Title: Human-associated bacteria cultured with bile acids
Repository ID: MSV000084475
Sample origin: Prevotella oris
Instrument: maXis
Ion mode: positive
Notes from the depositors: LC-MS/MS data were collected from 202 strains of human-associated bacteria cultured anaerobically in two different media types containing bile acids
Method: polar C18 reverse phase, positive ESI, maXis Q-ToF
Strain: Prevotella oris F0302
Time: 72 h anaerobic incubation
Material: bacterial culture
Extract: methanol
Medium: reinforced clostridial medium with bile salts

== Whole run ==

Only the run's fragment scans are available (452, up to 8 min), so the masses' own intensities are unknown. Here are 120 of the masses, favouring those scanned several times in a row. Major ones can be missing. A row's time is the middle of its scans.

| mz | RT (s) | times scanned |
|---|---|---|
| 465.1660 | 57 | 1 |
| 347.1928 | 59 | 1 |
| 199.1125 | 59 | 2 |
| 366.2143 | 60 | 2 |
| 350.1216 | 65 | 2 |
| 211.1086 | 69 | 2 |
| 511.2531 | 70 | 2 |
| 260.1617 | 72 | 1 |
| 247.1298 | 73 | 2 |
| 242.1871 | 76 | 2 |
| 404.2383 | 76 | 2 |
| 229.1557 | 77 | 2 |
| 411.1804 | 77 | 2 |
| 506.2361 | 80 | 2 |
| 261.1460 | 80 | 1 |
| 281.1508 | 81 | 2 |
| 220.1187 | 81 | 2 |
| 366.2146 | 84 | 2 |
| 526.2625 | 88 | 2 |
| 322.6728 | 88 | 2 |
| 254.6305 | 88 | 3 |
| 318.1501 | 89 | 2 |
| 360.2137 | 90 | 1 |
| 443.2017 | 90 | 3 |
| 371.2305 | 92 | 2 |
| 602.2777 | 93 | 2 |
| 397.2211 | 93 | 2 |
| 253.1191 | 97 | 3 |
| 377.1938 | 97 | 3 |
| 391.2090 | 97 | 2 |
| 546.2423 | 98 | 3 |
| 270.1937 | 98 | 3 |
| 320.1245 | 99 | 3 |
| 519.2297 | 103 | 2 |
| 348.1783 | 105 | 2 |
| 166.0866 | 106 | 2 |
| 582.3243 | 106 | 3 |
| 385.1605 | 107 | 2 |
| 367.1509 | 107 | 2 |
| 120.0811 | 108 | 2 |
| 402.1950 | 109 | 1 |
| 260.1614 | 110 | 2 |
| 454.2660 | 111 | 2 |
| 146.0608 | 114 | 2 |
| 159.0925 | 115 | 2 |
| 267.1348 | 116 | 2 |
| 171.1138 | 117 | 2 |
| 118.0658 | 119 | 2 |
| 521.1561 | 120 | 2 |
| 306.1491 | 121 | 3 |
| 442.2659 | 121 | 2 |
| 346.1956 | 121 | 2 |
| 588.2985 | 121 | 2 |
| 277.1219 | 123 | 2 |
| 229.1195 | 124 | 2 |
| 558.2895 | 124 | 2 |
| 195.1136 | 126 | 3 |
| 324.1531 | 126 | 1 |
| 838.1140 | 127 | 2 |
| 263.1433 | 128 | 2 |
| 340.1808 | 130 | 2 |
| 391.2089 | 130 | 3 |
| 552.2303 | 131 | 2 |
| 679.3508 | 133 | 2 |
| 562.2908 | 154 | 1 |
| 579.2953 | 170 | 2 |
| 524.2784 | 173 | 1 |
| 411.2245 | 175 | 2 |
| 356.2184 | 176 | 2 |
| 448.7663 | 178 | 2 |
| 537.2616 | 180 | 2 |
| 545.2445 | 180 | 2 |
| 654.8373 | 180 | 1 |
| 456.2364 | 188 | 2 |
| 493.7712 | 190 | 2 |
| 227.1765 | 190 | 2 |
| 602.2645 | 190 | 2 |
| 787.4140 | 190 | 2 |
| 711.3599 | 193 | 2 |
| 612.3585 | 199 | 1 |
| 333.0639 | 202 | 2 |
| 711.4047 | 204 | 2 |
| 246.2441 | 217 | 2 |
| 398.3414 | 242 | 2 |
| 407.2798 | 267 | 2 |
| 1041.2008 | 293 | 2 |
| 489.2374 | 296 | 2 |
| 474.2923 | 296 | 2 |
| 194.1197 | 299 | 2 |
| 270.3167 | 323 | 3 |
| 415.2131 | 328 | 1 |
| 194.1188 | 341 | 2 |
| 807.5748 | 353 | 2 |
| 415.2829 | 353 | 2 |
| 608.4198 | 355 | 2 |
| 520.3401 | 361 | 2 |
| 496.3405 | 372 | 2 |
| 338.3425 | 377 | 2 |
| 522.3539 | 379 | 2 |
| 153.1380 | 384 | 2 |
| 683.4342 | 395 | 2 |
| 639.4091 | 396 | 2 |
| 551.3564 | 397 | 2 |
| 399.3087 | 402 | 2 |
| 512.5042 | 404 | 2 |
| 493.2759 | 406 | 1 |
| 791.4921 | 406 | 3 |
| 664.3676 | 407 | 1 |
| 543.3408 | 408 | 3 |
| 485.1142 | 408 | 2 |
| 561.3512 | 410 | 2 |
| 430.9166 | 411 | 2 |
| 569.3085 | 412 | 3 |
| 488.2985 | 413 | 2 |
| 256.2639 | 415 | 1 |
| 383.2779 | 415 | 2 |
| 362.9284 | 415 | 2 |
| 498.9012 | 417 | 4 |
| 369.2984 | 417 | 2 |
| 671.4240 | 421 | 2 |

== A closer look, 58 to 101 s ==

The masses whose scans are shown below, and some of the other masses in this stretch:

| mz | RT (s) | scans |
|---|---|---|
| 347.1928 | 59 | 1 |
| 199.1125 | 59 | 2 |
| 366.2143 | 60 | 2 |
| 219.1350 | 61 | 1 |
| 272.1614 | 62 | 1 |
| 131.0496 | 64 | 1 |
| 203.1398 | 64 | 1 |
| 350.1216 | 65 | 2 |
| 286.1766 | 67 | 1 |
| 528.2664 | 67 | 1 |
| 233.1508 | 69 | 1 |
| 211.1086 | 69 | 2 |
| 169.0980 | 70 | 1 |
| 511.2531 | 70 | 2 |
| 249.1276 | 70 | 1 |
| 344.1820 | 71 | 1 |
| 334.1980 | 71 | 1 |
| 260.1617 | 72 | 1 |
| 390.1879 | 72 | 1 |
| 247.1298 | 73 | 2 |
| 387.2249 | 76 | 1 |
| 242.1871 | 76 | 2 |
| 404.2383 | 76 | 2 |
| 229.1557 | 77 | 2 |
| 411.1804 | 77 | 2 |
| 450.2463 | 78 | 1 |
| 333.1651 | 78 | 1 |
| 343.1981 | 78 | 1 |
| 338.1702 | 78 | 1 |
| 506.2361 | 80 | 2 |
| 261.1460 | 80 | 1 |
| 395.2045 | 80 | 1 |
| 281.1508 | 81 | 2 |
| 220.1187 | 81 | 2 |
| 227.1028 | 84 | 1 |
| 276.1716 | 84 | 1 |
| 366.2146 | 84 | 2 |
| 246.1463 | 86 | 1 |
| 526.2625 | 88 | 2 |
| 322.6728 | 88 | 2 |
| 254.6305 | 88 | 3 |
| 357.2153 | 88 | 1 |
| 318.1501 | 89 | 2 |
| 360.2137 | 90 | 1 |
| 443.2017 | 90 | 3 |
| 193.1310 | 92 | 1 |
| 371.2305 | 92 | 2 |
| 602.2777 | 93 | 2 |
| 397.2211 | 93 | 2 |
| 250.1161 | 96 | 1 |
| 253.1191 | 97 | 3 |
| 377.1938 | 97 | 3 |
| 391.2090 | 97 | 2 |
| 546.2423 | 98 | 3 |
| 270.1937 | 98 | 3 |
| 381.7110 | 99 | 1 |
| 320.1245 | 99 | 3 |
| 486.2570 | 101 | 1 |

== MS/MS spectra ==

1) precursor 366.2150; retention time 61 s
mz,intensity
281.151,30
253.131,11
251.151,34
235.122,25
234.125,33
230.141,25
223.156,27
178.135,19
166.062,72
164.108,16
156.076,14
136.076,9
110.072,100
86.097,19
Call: Tentatively CCC(C)C(N)C(=O)NC(Cc1cnc[nH]1)C(=O)N1CCCC1C(=O)O or a related isomer (C17H27N5O4, [M+H]+). Confidence 0.52.
Assigned peaks:
86.097 C5H12N+
110.072 C5H8N3+
136.076 C8H10NO+
156.076 C6H10N3O2+
164.108 C10H14NO+
166.062 C9H10O3+•
178.135 C12H18O+•
223.156 C11H19N4O+
230.141 C12H16N5+
234.125 C12H16N3O2+
235.122 C16H15N2+
251.151 C12H19N4O2+
281.151 C14H21N2O4+ (loss of C3H7N3)

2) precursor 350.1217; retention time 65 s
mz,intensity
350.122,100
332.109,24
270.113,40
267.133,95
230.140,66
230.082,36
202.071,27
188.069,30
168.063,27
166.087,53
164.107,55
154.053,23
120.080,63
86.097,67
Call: Best ion formula, uncertain: C15H21NNaO7+. Confidence 0.66.
Assigned peaks:
86.097 C5H12N+
120.080 C8H10N+
164.107 C10H14NO+
166.087 C9H12NO2+
168.063 C6H11NNaO3+
188.069 C11H10NO2+
202.071 C8H12NO5+
230.082 C13H12NO3+
230.140 C11H20NO4+
332.109 C15H19NNaO6+ (loss of H2O)
350.122 C15H21NNaO7+ precursor

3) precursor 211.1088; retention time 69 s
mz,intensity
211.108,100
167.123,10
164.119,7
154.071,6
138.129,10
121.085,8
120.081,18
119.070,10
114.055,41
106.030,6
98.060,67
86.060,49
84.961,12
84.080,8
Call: Tentatively Cyclic-Pro-hyp, O=C1C2CC(O)CN2C(=O)C2CCCN12 or a related isomer (C10H14N2O3, [M+H]+). Confidence 0.58. Likely class: Carboxylic acids and derivatives.
Assigned peaks:
84.080 C5H10N+
86.060 C4H8NO+
98.060 C5H8NO+
106.030 C6H4NO+
114.055 C5H8NO2+ (loss of C5H7NO)
119.070 C5H11O3+ (loss of C5H4N2)
120.081 C8H10N+ (loss of C2H5NO3)

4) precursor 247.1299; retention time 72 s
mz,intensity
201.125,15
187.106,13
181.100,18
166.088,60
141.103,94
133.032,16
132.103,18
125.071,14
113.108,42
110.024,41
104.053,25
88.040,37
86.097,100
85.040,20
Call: Tentatively aspartylleucine, CC(C)CC(NC(=O)C(N)CC(=O)O)C(=O)O or a related isomer (C10H18N2O5, [M+H]+). Confidence 0.57.
Assigned peaks:
85.040 C3H5N2O+
86.097 C5H12N+
88.040 C3H6NO2+
110.024 C5H4NO2+
113.108 C6H13N2+
125.071 C6H9N2O+
132.103 C6H14NO2+
141.103 C7H13N2O+

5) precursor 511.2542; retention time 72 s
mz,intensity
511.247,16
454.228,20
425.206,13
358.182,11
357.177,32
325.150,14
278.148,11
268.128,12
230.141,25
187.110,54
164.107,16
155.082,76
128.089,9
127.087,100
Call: Tentatively CC(NC(=O)C1CCCN1C(=O)CNC(=O)C1CC(O)CN1C(=O)C1CCCN1C(=O)CN)C(=O)O or a related isomer (C22H34N6O8, [M+H]+). Confidence 0.68.
Assigned peaks:
127.087 C6H11N2O+
155.082 C7H11N2O2+
164.107 C10H14NO+
187.110 C11H13N3+•
230.141 C12H16N5+
325.150 C14H21N4O5+
357.177 C15H25N4O6+
454.228 C20H32N5O7+ (loss of C2H3NO)
511.247 C22H35N6O8+ precursor

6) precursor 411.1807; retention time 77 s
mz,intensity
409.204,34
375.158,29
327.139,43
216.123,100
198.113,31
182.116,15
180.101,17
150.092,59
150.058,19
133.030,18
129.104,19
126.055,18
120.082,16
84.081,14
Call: Likely formula C16H30N2O8S ([M+H]+, ion C16H31N2O8S+). A better scan would help confirm this. Confidence 0.77.
Assigned peaks:
84.081 C5H10N+
120.082 C8H10N+
126.055 C6H8NO2+
150.058 C5H12NO2S+
150.092 C9H12NO+
180.101 C10H14NO2+
198.113 C10H16NO3+
216.123 C10H18NO4+
327.139 C15H23N2O4S+
375.158 C16H27N2O6S+ (loss of 2 H2O)
Structure candidates for C16H30N2O8S [M+H]+, most likely first:
CSCCC(NC(=O)C(NCC(=O)C(O)C(O)C(O)CO)C(C)C)C(=O)O (in silico) 7%
CSCCC(NC(=O)C(NCC1(O)OCC(O)C(O)C1O)C(C)C)C(=O)O (in silico) 3%
not listed 90%

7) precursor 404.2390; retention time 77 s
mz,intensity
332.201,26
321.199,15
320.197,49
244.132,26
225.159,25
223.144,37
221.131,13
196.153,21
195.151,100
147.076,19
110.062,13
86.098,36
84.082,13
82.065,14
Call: Composition C18H34N3O7+; not identified further. A better scan would help confirm this.

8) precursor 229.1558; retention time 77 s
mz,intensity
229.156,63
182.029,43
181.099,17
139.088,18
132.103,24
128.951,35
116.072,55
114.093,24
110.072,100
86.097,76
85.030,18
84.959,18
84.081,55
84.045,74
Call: Best ion formula, uncertain: C11H21N2O3+. A better scan would help confirm this.

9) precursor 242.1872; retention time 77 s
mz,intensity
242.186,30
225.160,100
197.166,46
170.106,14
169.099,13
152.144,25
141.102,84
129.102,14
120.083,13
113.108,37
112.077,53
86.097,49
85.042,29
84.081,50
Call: Likely formula C12H23N3O2 ([M+H]+, ion C12H24N3O2+). Confidence 0.71.
Assigned peaks:
84.081 C5H10N+
86.097 C5H12N+
113.108 C6H13N2+
129.102 C6H13N2O+
141.102 C7H13N2O+
152.144 C10H18N+ (loss of C2H6N2O2)
197.166 C11H21N2O+ (loss of CH3NO)
225.160 C12H21N2O2+ (loss of NH3)
242.186 C12H24N3O2+ precursor
Structure candidates for C12H23N3O2 [M+H]+, most likely first:
3-(4-aminobutyl)-6-(2-methylpropyl)piperazine-2,5-dione, CC(C)CC1NC(=O)C(CCCCN)NC1=O 40%
3-(4-aminobutyl)-6-[(2S)-butan-2-yl]piperazine-2,5-dione, CCC(C)C1NC(=O)C(CCCCN)NC1=O (in silico) 10%
not listed 50%

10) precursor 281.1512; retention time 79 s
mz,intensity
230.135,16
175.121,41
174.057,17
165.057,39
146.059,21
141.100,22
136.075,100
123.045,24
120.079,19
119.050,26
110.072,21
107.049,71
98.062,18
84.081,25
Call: Likely formula C14H20N2O4 ([M+H]+, ion C14H21N2O4+). A better scan would help confirm this. Confidence 0.83.
Assigned peaks:
84.081 C5H10N+
107.049 C7H7O+
123.045 C7H7O2+
136.075 C8H10NO+
165.057 C12H7N+•
Structure candidates for C14H20N2O4 [M+H]+, most likely first:
2-(5-aminopentanoylamino)-3-(4-hydroxyphenyl)propanoic acid, NCCCCC(=O)NC(Cc1ccc(O)cc1)C(=O)O 6%
CC(C)(N)CC(=O)NC(Cc1ccc(O)cc1)C(=O)O 5%
2-(4-aminopentanoylamino)-3-(4-hydroxyphenyl)propanoic acid, CC(N)CCC(=O)NC(Cc1ccc(O)cc1)C(=O)O 4%
CC(C)(CN)C(=O)NC(Cc1ccc(O)cc1)C(=O)O 3%
2-(3-aminopentanoylamino)-3-(4-hydroxyphenyl)propanoic acid, CCC(N)CC(=O)NC(Cc1ccc(O)cc1)C(=O)O 3%
not listed 79%

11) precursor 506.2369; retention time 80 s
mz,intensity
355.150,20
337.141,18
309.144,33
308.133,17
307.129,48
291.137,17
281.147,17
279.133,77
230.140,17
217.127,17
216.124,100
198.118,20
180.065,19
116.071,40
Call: Likely formula C21H35N3O11 ([M+H]+, ion C21H36N3O11+). Confidence 0.72.
Assigned peaks:
116.071 C5H10NO2+
180.065 C9H10NO3+
216.124 C10H18NO4+
230.140 C14H18N2O+•
279.133 C14H19N2O4+
309.144 C15H21N2O5+
355.150 C16H23N2O7+
Structure candidates for C21H35N3O11 [M+H]+, most likely first:
CC(C)C(NCC(=O)C(O)C(O)C(O)CO)C(=O)NC(CCC(=O)O)C(=O)N1CCCC1C(=O)O (in silico) 13%
not listed 87%

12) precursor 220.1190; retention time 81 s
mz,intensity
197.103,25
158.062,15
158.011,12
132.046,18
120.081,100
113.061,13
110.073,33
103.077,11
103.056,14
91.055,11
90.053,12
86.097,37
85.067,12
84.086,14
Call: Composition C9H18NO5+; not identified further. A better scan would help confirm this. Confidence 0.95.
Assigned peaks:
86.097 C5H12N+
120.081 C8H10N+

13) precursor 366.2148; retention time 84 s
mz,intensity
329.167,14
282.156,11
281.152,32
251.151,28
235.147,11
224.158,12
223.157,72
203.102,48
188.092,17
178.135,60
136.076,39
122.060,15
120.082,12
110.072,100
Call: Tentatively CCC(C)C(NC(=O)C(N)Cc1cnc[nH]1)C(=O)N1CCCC1C(=O)O or a related isomer (C17H27N5O4, [M+H]+). Confidence 0.51.
Assigned peaks:
110.072 C5H8N3+
122.060 C7H8NO+
136.076 C8H10NO+
178.135 C12H18O+•
188.092 C8H14NO4+
203.102 C8H15N2O4+
223.157 C13H21NO2+•
251.151 C12H19N4O2+
Structure candidates for C17H27N5O4 [M+H]+, most likely first:
CCC(C)C(NC(=O)C(N)Cc1cnc[nH]1)C(=O)N1CCCC1C(=O)O 11%
CC(C)CC(NC(=O)C(N)Cc1cnc[nH]1)C(=O)N1CCCC1C(=O)O 7%
not listed 82%

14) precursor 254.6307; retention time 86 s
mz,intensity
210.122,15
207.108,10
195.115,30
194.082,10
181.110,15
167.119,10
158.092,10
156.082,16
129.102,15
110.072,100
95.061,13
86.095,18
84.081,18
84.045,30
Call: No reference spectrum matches. Formula: undetermined.

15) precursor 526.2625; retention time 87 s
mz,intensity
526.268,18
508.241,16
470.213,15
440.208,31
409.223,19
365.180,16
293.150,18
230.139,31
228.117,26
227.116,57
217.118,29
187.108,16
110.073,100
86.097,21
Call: Likely formula C22H35N7O8 ([M+H]+, ion C22H36N7O8+). Confidence 0.90. Likely class: Polypeptides. A better scan would help confirm this.
Assigned peaks:
86.097 C5H12N+
187.108 C8H15N2O3+
217.118 C9H17N2O4+
293.150 C15H21N2O4+
409.223 C21H27N7O2+•
526.268 C22H36N7O8+ precursor
Structure candidates for C22H35N7O8 [M+H]+, most likely first:
CCC(C)C(NC(=O)CNC(=O)C(N)CCC(=O)O)C(=O)NC(Cc1cnc[nH]1)C(=O)NC(C)C(=O)O (in silico) 11%
CC(C)CC(NC(=O)CNC(=O)C(N)CCC(=O)O)C(=O)NC(Cc1cnc[nH]1)C(=O)NC(C)C(=O)O 6%
not listed 83%

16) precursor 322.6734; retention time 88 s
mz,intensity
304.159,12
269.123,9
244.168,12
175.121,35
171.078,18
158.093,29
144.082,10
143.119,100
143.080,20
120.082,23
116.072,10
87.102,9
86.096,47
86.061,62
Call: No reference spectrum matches. Formula: undetermined. Small ions: 86.096 C5H12N+. Often a marker: 86.096 (leucine or isoleucine immonium); isomers are possible.

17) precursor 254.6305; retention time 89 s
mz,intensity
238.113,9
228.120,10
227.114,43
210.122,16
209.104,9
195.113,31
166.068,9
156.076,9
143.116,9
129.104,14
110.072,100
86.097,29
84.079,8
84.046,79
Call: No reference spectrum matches. Formula: undetermined.

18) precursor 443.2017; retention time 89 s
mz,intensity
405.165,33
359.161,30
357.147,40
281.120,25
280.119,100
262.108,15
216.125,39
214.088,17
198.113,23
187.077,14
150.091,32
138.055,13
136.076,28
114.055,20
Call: Likely formula C20H30N2O9 ([M+H]+, ion C20H31N2O9+). Confidence 0.70.
Assigned peaks:
114.055 C5H8NO2+
136.076 C8H10NO+
138.055 C7H8NO2+
150.091 C9H12NO+
198.113 C10H16NO3+
216.125 C13H16N2O+•
262.108 C14H16NO4+
280.119 C14H18NO5+
359.161 C19H23N2O5+
Structure candidates for C20H30N2O9 [M+H]+, most likely first:
CC(C)C(NC(=O)C(Cc1ccc(O)cc1)NCC(=O)C(O)C(O)C(O)CO)C(=O)O (in silico) 6%
CC(C)C(NC(=O)C(Cc1ccc(O)cc1)NCC1(O)OC(CO)C(O)C1O)C(=O)O (in silico) 5%
not listed 89%

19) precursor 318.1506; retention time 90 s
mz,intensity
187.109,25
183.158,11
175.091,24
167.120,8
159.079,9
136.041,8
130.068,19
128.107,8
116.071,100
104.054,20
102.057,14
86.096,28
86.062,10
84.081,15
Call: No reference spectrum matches. Formula: undetermined. Small ions: 128.107 C7H14NO+, 116.071 C5H10NO2+, 86.096 C5H12N+, 84.081 C5H10N+. Often a marker: 86.096 (leucine or isoleucine immonium); isomers are possible.

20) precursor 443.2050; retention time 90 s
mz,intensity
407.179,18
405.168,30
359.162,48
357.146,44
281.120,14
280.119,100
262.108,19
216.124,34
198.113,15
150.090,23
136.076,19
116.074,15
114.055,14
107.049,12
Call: Likely formula C20H30N2O9 ([M+H]+, ion C20H31N2O9+). Confidence 0.71.
Assigned peaks:
107.049 C7H7O+
114.055 C5H8NO2+
136.076 C8H10NO+
198.113 C10H16NO3+
216.124 C10H18NO4+
262.108 C14H16NO4+
280.119 C14H18NO5+
357.146 C19H21N2O5+
359.162 C19H23N2O5+
407.179 C20H27N2O7+ (loss of 2 H2O)
Structure candidates for C20H30N2O9 [M+H]+, most likely first:
CC(C)C(NC(=O)C(Cc1ccc(O)cc1)NCC(=O)C(O)C(O)C(O)CO)C(=O)O (in silico) 6%
CC(C)C(NC(=O)C(Cc1ccc(O)cc1)NCC1(O)OC(CO)C(O)C1O)C(=O)O (in silico) 5%
not listed 89%

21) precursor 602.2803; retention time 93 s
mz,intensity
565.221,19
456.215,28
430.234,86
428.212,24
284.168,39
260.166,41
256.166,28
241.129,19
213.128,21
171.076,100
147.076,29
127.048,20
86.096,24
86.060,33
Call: Likely formula C24H39N7O11 ([M+H]+, ion C24H40N7O11+). A better scan would help confirm this. Confidence 0.83.
Assigned peaks:
86.060 C4H8NO+
86.096 C5H12N+
147.076 C5H11N2O3+
171.076 C7H11N2O3+
213.128 C15H17O+
256.166 C12H22N3O3+
284.168 C7H22N7O5+

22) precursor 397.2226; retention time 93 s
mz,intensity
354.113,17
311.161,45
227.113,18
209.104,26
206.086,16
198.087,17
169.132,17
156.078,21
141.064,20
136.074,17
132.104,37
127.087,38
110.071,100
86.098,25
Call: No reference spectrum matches. Formula: undetermined. Small ions: 127.087 C6H11N2O+, 110.071 C5H8N3+. Often a marker: 110.071 (histidine immonium); isomers are possible.

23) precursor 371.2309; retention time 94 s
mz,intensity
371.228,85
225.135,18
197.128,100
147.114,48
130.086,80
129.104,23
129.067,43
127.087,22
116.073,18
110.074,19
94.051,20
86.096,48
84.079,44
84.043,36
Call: Composition C17H31N4O5+; not identified further. A better scan would help confirm this. Confidence 0.91.
Assigned peaks:
86.096 C5H12N+
127.087 C6H11N2O+
130.086 C6H12NO2+
147.114 C6H15N2O2+
197.128 C10H17N2O2+
225.135 C10H17N4O2+
371.228 C17H31N4O5+ precursor

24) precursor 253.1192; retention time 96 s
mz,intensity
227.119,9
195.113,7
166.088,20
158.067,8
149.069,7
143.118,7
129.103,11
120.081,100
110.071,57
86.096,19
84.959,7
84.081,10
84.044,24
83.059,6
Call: Tentatively Ser-phe, NC(CO)C(=O)NC(Cc1ccccc1)C(=O)O or a related isomer (C12H16N2O4, [M+H]+). Confidence 0.58. Likely class: Carboxylic acids and derivatives.
Assigned peaks:
83.059 C4H7N2+
84.044 C4H6NO+
84.081 C5H10N+
86.096 C5H12N+
120.081 C8H10N+
129.103 C6H13N2O+
195.113 C10H15N2O2+ (loss of C2H2O2)
Structure candidates for C12H16N2O4 [M+H]+, most likely first:
Ser-phe, NC(CO)C(=O)NC(Cc1ccccc1)C(=O)O 14%
H-Phe-Ser-OH, NC(Cc1ccccc1)C(=O)NC(CO)C(=O)O 4%
not listed 82%

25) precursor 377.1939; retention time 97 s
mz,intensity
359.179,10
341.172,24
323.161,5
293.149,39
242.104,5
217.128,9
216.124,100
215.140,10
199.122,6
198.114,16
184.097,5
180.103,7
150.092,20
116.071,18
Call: Likely formula C16H28N2O8 ([M+H]+, ion C16H29N2O8+). Confidence 0.98.
Assigned peaks:
116.071 C5H10NO2+
150.092 C9H12NO+
180.103 C10H14NO2+
184.097 C9H14NO3+
198.114 C13H14N2+•
199.122 C13H15N2+
293.149 C15H21N2O4+
323.161 C16H23N2O5+ (loss of 3 H2O)
341.172 C16H25N2O6+ (loss of 2 H2O)
Structure candidates for C16H28N2O8 [M+H]+, most likely first:
CC(C)C(NCC(=O)C(O)C(O)C(O)CO)C(=O)N1CCCC1C(=O)O (in silico) 14%
not listed 86%

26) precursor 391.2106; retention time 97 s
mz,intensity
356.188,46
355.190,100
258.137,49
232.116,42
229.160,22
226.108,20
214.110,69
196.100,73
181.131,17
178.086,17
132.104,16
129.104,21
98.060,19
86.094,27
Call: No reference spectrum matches. Formula: undetermined. Losses from the precursor: 2 H2O to 355.190.

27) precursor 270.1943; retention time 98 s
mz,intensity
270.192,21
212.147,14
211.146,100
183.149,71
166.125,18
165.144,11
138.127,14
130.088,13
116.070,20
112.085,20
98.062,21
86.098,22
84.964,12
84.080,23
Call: Best ion formula, uncertain: C12H24N5O2+. A better scan would help confirm this.

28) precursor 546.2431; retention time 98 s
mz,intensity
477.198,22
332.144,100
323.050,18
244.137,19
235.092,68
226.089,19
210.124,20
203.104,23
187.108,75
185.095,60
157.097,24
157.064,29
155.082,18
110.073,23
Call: Best ion formula, uncertain: C22H36N5O11+. A better scan would help confirm this. Confidence 0.75.
Assigned peaks:
155.082 C7H11N2O2+
157.064 C11H9O+
157.097 C7H13N2O2+
185.095 C11H11N3+•
187.108 C8H15N2O3+
203.104 C8H15N2O4+
210.124 C10H16N3O2+
235.092 C8H15N2O6+
323.050 C10H13NO11+•
332.144 C13H22N3O7+

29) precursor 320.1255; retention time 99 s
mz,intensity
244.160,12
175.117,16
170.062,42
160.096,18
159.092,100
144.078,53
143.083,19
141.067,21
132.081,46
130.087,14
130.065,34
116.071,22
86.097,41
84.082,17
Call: Likely formula C15H17N3O5 ([M+H]+, ion C15H18N3O5+). Confidence 0.74.
Assigned peaks:
86.097 C5H12N+
116.071 C5H10NO2+
130.065 C9H8N+
130.087 C6H12NO2+
132.081 C9H10N+
141.067 C6H9N2O2+
159.092 C10H11N2+
Structure candidates for C15H17N3O5 [M+H]+, most likely first:
Tryptophyl-Aspartate, NC(Cc1c[nH]c2ccccc12)C(=O)NC(CC(=O)O)C(=O)O 39%
aspartyltryptophan, NC(CC(=O)O)C(=O)NC(Cc1c[nH]c2ccccc12)C(=O)O 6%
not listed 55%

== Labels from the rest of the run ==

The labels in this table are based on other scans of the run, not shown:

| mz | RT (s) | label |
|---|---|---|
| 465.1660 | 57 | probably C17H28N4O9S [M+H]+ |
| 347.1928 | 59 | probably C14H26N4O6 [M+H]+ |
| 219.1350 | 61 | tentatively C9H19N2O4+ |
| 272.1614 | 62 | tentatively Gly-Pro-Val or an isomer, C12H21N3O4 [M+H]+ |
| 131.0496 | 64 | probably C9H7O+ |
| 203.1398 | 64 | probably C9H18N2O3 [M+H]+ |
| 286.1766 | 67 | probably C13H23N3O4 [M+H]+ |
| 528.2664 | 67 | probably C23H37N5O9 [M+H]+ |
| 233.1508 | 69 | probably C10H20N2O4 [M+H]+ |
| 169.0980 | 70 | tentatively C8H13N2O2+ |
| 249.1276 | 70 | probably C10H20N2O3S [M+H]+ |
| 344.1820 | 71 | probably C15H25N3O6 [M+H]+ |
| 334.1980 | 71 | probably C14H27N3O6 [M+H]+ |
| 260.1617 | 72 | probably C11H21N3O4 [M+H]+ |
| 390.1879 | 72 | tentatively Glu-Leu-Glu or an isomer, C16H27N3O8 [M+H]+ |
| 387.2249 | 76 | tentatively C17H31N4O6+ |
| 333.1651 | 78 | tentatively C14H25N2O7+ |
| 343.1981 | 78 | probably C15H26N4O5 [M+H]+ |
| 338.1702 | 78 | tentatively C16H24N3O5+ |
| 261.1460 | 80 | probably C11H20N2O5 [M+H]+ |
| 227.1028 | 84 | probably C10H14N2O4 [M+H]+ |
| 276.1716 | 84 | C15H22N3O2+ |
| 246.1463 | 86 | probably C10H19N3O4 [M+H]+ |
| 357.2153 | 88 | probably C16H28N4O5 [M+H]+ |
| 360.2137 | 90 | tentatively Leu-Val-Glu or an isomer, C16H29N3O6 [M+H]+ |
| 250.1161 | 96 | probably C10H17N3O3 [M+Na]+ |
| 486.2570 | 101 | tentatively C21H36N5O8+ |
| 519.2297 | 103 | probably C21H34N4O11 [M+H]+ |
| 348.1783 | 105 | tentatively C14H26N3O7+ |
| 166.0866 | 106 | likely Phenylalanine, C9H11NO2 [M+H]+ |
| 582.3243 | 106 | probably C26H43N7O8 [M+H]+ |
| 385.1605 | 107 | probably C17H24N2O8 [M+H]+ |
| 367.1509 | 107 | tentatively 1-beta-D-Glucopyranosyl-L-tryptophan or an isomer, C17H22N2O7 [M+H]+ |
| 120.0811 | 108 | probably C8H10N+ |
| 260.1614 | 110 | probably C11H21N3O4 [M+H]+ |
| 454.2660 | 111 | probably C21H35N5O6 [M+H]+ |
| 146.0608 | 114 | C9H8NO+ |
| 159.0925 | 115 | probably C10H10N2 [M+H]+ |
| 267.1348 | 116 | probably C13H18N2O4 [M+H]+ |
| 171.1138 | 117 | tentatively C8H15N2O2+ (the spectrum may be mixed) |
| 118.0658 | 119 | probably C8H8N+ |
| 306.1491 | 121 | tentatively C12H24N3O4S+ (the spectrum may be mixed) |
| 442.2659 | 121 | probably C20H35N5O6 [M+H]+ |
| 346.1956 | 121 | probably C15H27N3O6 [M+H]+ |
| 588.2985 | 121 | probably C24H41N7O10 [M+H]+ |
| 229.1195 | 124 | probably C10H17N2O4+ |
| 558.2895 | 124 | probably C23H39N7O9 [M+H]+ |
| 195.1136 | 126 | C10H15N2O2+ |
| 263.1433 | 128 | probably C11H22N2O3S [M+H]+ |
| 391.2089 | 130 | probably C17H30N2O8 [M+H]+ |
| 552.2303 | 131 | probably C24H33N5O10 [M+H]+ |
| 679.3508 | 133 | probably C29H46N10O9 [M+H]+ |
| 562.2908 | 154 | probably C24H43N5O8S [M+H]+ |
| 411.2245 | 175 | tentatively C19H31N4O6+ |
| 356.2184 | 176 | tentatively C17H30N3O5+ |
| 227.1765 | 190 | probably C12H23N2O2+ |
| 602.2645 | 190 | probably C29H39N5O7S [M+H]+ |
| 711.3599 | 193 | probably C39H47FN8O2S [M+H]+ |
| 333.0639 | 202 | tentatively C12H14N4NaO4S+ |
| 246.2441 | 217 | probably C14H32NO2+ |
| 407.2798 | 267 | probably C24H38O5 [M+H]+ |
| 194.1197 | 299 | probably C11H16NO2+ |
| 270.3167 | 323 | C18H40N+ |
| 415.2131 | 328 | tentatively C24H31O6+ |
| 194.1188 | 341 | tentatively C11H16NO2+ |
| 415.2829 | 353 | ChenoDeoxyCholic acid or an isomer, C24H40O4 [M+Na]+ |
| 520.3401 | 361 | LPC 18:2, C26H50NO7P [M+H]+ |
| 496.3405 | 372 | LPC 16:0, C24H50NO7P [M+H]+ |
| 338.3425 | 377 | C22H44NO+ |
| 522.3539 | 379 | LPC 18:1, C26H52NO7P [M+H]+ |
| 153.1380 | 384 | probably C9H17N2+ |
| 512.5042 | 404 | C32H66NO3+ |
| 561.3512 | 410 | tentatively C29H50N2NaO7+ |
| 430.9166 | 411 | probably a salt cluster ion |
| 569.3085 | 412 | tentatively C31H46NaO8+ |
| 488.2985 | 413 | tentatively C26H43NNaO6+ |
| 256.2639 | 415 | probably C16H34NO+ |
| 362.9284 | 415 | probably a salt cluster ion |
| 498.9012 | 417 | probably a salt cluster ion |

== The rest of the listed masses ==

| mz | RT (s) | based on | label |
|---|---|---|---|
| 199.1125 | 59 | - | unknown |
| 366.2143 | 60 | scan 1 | tentatively CCC(C)C(N)C(=O)NC(Cc1cnc[nH]1)C(=O)N1CCCC1C(=O)O or an isomer, C17H27N5O4 [M+H]+ |
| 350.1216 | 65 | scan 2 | tentatively C15H21NNaO7+ |
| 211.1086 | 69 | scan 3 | tentatively Cyclic-Pro-hyp or an isomer, C10H14N2O3 [M+H]+ |
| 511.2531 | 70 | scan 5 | tentatively CC(NC(=O)C1CCCN1C(=O)CNC(=O)C1CC(O)CN1C(=O)C1CCCN1C(=O)CN)C(=O)O or an isomer, C22H34N6O8 [M+H]+ |
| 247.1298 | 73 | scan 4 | tentatively aspartylleucine or an isomer, C10H18N2O5 [M+H]+ |
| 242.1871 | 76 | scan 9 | probably C12H23N3O2 [M+H]+ |
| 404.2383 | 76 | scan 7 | probably C18H34N3O7+ |
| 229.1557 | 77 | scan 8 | tentatively C11H21N2O3+ |
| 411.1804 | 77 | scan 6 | probably C16H30N2O8S [M+H]+ |
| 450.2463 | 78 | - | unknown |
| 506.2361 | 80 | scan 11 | probably C21H35N3O11 [M+H]+ |
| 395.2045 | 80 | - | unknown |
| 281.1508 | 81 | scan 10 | probably C14H20N2O4 [M+H]+ |
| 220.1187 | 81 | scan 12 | probably C9H18NO5+ |
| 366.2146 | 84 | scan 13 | tentatively CCC(C)C(NC(=O)C(N)Cc1cnc[nH]1)C(=O)N1CCCC1C(=O)O or an isomer, C17H27N5O4 [M+H]+ |
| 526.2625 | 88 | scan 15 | probably C22H35N7O8 [M+H]+ |
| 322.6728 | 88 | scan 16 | unknown |
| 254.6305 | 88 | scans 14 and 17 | unknown |
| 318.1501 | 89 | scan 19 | unknown |
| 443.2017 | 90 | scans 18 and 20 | probably C20H30N2O9 [M+H]+ |
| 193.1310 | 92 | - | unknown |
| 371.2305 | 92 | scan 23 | probably C17H31N4O5+ |
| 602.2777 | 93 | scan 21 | probably C24H39N7O11 [M+H]+ |
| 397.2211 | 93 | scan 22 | unknown |
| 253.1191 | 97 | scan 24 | tentatively Ser-phe or an isomer, C12H16N2O4 [M+H]+ |
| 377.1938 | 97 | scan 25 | probably C16H28N2O8 [M+H]+ |
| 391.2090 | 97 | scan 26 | unknown |
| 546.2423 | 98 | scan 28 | tentatively C22H36N5O11+ |
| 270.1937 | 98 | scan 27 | tentatively C12H24N5O2+ |
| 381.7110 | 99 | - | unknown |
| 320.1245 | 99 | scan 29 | probably C15H17N3O5 [M+H]+ |
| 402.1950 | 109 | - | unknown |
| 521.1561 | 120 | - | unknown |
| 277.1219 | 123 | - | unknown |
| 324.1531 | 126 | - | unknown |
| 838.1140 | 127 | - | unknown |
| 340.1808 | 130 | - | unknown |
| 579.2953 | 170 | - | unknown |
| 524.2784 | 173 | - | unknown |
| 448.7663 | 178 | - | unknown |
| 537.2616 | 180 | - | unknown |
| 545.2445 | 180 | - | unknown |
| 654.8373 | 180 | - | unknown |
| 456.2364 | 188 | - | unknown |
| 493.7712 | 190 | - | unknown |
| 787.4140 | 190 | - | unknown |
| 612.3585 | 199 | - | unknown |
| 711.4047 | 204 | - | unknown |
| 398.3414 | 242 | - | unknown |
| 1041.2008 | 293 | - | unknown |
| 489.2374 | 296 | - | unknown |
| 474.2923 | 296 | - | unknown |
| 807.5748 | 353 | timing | probably [2M+Na]+ of the molecule that gives 415.2829 (ChenoDeoxyCholic acid or an isomer) |
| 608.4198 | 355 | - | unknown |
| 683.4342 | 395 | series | likely a PEG-type polymer or detergent, one of a series with steps of C2H4O |
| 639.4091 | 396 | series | likely a PEG-type polymer or detergent, one of a series with steps of C2H4O |
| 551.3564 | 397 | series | likely a PEG-type polymer or detergent, one of a series with steps of C2H4O |
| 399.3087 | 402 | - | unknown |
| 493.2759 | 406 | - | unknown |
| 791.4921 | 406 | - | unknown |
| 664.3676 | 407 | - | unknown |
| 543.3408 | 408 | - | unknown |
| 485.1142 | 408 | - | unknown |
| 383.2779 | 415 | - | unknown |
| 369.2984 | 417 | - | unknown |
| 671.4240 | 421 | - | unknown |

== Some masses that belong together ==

- At 353 s, 2 masses probably come from one molecule, ChenoDeoxyCholic acid or an isomer (C24H40O4): 415.2829 [M+Na]+ and 807.5748 [2M+Na]+.